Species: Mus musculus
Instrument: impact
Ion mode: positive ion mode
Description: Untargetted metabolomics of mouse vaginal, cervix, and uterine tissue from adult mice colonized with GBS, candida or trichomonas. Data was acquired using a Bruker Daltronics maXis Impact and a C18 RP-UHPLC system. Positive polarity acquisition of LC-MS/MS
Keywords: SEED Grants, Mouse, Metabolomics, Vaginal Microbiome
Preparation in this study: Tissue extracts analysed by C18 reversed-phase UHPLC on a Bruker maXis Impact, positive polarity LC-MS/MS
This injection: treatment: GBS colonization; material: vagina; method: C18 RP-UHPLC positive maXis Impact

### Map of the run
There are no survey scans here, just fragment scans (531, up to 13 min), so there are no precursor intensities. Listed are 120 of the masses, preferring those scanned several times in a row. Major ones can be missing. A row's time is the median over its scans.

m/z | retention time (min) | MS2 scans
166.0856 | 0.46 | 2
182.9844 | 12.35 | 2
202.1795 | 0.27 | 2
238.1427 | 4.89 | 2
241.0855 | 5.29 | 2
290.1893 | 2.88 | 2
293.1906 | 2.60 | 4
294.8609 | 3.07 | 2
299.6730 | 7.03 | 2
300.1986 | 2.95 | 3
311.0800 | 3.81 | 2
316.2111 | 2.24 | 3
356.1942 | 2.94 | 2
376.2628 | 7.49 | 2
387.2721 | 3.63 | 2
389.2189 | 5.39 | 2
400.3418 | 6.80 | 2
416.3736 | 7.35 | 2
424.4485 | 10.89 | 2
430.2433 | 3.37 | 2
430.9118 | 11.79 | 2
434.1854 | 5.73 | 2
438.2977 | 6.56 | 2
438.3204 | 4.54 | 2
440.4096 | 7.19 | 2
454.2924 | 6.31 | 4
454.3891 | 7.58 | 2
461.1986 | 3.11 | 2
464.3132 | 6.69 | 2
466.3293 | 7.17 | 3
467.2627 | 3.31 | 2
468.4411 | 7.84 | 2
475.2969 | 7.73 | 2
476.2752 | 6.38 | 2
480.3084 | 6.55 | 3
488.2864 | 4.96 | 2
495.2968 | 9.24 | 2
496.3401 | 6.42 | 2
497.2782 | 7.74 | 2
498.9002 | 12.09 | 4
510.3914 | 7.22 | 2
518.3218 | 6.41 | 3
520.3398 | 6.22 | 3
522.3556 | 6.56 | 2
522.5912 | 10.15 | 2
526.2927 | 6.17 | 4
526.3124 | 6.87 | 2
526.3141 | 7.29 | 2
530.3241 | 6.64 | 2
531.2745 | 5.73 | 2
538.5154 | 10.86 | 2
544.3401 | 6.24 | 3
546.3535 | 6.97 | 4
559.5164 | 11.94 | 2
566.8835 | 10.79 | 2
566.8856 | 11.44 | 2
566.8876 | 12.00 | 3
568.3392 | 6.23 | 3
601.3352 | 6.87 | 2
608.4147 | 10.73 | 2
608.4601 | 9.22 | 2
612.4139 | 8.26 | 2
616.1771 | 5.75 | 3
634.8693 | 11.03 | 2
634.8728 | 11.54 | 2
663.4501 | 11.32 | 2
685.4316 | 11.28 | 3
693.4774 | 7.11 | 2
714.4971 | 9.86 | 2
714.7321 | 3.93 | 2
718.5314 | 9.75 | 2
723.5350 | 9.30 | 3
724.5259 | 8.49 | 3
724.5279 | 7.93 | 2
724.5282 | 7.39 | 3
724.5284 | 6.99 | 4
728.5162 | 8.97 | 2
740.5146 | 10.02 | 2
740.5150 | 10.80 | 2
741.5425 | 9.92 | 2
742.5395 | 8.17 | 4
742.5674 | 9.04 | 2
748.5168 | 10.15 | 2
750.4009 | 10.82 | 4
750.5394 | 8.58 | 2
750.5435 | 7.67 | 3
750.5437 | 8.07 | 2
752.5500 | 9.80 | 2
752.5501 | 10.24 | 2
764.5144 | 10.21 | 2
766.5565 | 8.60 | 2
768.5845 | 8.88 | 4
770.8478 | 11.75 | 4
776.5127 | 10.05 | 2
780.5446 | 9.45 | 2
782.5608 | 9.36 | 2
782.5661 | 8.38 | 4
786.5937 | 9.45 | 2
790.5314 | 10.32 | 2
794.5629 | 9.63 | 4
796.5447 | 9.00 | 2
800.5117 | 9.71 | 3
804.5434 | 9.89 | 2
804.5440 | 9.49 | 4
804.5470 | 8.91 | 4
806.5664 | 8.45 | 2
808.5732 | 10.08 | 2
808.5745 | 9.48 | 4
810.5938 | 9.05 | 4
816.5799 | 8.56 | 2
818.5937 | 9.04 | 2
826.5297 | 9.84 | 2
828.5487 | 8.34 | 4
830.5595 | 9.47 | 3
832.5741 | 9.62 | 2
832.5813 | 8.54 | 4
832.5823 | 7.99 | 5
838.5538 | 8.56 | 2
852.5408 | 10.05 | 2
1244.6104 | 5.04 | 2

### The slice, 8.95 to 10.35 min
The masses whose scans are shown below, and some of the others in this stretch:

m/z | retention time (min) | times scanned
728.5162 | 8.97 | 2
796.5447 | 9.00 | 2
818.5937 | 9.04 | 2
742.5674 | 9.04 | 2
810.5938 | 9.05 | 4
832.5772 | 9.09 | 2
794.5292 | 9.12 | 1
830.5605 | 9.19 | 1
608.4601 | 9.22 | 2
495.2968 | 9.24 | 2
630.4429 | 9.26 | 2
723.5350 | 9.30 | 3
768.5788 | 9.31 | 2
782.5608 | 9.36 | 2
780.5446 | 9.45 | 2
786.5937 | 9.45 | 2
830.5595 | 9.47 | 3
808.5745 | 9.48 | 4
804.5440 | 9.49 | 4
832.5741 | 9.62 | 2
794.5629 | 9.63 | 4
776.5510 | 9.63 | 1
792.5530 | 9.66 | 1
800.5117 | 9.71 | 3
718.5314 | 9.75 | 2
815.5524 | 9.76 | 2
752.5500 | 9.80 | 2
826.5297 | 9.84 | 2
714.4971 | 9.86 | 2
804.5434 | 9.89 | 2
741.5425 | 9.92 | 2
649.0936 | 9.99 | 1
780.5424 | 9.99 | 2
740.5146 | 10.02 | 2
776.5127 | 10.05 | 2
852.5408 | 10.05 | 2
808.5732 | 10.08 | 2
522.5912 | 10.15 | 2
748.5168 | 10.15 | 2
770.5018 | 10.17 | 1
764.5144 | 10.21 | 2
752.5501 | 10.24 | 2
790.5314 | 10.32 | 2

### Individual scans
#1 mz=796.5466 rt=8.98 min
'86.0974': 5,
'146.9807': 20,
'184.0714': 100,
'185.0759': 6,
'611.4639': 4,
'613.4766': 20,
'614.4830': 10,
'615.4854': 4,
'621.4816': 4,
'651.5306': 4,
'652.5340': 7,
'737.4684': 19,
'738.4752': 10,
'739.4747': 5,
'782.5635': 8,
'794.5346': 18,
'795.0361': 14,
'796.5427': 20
Tentative composition C42H80NNaO9P+.

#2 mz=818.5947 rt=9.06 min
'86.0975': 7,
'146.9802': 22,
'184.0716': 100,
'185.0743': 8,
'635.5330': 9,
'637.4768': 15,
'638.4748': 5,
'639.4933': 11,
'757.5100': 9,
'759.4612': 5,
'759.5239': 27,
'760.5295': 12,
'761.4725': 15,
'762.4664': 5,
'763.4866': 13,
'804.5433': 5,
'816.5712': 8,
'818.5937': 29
Neutral losses: C3H9N to 759.5239. Tentative composition C44H85NO10P+. This scan alone may not settle the call.

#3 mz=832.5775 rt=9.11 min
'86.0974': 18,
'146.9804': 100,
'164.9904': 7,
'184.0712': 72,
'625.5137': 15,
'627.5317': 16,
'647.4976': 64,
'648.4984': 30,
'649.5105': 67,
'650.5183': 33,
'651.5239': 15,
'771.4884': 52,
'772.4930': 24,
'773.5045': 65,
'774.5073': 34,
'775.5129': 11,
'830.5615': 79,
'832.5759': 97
Neutral losses: C3H9N to 773.5045. Tentative composition C46H82NNaO8P+. What was isolated is the M+2 isotope of that ion.

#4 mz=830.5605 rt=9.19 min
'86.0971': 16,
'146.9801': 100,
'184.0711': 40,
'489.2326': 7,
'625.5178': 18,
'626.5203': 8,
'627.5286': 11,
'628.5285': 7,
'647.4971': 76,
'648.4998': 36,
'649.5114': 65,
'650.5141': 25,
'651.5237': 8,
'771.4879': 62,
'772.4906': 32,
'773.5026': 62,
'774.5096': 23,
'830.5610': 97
Neutral losses: C3H9N to 771.4879. Fragments with one fitting formula: 86.0971 C5H12N+.

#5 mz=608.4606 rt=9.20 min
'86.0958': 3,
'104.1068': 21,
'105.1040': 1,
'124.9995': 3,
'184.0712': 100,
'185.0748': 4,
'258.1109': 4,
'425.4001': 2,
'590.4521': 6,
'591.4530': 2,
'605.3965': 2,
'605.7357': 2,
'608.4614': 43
Tentative composition C32H67NO7P+. This scan alone may not settle the call.

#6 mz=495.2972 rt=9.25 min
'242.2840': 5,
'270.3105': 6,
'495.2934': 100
Tentative composition C29H45NaO3P+. Another ion of the same compound would help confirm this.

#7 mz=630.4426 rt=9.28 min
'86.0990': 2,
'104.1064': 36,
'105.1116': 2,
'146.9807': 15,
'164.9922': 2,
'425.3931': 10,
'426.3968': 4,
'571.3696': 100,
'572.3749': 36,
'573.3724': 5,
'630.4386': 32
Neutral losses: C3H9N to 571.3696. Tentative composition C32H66NNaO7P+. Another ion of the same compound would help confirm this.

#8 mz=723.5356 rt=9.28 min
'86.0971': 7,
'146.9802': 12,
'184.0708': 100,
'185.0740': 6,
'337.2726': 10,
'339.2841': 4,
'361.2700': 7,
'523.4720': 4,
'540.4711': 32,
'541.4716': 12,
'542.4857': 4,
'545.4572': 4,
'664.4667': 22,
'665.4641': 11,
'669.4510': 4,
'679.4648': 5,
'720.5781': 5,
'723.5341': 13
Neutral losses: C3H9N to 664.4667. Tentative composition C39H77N2NaO6P+. This scan alone may not settle the call.

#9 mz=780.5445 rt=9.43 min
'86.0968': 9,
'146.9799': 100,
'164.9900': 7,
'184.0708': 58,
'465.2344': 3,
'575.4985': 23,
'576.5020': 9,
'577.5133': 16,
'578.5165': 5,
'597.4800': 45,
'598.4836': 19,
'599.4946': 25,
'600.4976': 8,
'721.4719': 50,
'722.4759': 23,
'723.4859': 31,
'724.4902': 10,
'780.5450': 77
Neutral losses: C3H9N to 721.4719. Fragments with one fitting formula: 86.0968 C5H12N+.

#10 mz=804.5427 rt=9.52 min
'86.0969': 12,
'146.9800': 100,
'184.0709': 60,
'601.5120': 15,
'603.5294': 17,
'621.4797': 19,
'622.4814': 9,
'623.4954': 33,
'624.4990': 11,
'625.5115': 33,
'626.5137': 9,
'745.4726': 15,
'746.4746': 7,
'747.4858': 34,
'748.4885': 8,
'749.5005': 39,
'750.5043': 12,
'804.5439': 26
Neutral losses: C3H9N to 745.4726. Fragments with one fitting formula: 86.0969 C5H12N+.

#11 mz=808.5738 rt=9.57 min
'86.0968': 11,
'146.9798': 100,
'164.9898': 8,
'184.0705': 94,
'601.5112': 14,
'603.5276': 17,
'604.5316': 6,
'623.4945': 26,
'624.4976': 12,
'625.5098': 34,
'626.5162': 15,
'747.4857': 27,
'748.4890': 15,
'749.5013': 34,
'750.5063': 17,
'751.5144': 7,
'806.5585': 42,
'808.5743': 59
Neutral losses: C3H9N to 749.5013. Fragments with one fitting formula: 86.0968 C5H12N+.

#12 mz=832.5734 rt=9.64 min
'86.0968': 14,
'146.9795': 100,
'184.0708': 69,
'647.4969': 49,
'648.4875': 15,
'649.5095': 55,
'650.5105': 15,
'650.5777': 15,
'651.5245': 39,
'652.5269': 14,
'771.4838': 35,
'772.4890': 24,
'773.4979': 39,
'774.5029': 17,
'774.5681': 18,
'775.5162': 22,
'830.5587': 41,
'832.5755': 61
Neutral losses: C3H9N to 773.4979. Fragments with one fitting formula: 86.0968 C5H12N+.

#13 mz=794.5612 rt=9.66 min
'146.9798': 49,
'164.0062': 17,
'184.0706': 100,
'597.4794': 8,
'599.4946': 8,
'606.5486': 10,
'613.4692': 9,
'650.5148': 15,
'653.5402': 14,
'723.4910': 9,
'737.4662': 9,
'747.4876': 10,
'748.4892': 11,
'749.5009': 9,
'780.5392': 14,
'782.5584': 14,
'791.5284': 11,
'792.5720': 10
Neutral losses: C2H8NO4P to 653.5402. Tentative composition C45H79NO8P+. What was isolated is the M+2 isotope of that ion.

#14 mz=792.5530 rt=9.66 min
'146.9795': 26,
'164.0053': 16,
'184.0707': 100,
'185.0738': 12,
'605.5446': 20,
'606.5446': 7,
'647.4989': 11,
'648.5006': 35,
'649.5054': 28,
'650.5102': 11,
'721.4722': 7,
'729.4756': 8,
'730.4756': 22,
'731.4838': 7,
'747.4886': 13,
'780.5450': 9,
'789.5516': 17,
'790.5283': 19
Tentative composition C45H79NO8P+.

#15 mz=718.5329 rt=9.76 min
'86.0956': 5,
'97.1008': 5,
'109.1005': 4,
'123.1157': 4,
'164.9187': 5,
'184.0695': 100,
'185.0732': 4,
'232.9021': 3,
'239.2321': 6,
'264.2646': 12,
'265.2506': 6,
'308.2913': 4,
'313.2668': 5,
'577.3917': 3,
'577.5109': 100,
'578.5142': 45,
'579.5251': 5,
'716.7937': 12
Tentative composition C39H77NO8P+. Another ion of the same compound would help confirm this.

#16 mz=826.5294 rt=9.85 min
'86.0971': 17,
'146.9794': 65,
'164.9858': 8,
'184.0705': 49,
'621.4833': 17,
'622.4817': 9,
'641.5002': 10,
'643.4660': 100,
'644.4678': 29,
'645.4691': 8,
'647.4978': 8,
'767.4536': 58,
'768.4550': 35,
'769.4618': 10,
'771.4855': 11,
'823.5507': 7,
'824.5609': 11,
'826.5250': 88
Neutral losses: C3H9N to 767.4536. Fragments with one fitting formula: 86.0971 C5H12N+.

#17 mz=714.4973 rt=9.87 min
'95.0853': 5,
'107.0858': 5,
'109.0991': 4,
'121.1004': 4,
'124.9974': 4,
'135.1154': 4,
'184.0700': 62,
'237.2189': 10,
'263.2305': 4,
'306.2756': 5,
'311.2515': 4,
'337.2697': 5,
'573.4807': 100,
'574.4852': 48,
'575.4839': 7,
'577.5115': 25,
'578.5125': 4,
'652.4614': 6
Neutral losses: C2H8NO4P to 573.4807. Fragments with one fitting formula: 95.0853 C7H11+.

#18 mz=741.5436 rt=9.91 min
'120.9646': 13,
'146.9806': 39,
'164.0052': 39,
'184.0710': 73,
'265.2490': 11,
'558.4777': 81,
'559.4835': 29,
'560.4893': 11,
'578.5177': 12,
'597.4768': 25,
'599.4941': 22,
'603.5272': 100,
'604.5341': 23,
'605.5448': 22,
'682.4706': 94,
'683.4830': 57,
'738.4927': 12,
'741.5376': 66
Neutral losses: C3H9N to 682.4706.

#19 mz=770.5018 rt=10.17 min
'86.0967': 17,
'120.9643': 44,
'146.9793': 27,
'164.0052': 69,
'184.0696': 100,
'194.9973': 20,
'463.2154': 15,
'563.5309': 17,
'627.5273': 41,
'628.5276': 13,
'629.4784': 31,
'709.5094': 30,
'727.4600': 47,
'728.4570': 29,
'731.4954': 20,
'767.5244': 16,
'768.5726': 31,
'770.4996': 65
Neutral losses: C3H6 to 728.4570. Fragments with one fitting formula: 86.0967 C5H12N+.

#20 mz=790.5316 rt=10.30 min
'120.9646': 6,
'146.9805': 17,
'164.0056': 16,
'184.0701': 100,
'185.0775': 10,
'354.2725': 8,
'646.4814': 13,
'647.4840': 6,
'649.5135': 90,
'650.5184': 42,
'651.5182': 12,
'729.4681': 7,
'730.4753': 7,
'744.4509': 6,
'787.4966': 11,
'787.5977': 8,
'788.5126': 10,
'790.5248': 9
Neutral losses: C2H8NO4P to 649.5135. Composition C45H77NO8P+; not identified further. This scan alone may not settle the call.

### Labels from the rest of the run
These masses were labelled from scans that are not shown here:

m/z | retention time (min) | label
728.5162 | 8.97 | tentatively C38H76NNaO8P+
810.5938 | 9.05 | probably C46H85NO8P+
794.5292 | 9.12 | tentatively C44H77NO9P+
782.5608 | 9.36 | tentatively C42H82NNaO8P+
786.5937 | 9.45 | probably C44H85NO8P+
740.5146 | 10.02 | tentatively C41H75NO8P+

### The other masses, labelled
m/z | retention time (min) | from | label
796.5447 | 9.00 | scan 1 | tentatively C42H80NNaO9P+
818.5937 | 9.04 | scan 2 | tentatively C44H85NO10P+
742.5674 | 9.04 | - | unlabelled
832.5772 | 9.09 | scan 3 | perhaps an isotope peak of C46H82NNaO8P+
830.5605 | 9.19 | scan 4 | unlabelled
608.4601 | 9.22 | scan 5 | tentatively C32H67NO7P+
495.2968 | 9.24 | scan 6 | tentatively C29H45NaO3P+
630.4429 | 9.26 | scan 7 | tentatively C32H66NNaO7P+
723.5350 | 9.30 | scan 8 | tentatively C39H77N2NaO6P+
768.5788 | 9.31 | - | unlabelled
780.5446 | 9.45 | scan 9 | unlabelled
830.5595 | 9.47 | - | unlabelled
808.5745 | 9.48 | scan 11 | unlabelled
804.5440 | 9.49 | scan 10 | unlabelled
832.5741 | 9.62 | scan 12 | unlabelled
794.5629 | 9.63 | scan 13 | perhaps an isotope peak of C45H79NO8P+
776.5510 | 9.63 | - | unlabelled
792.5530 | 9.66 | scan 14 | tentatively C45H79NO8P+
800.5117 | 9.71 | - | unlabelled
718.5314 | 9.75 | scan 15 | tentatively C39H77NO8P+
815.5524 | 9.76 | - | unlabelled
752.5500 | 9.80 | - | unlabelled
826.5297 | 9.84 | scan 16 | unlabelled
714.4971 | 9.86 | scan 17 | unlabelled
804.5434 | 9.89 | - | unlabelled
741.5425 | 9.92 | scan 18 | unlabelled
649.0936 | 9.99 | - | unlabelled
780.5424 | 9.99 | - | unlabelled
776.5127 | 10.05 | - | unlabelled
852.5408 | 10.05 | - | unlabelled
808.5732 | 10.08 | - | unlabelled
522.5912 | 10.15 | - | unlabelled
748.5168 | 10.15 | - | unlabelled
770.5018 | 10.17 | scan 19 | unlabelled
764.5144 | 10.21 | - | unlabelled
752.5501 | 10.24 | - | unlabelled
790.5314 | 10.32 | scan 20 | probably C45H77NO8P+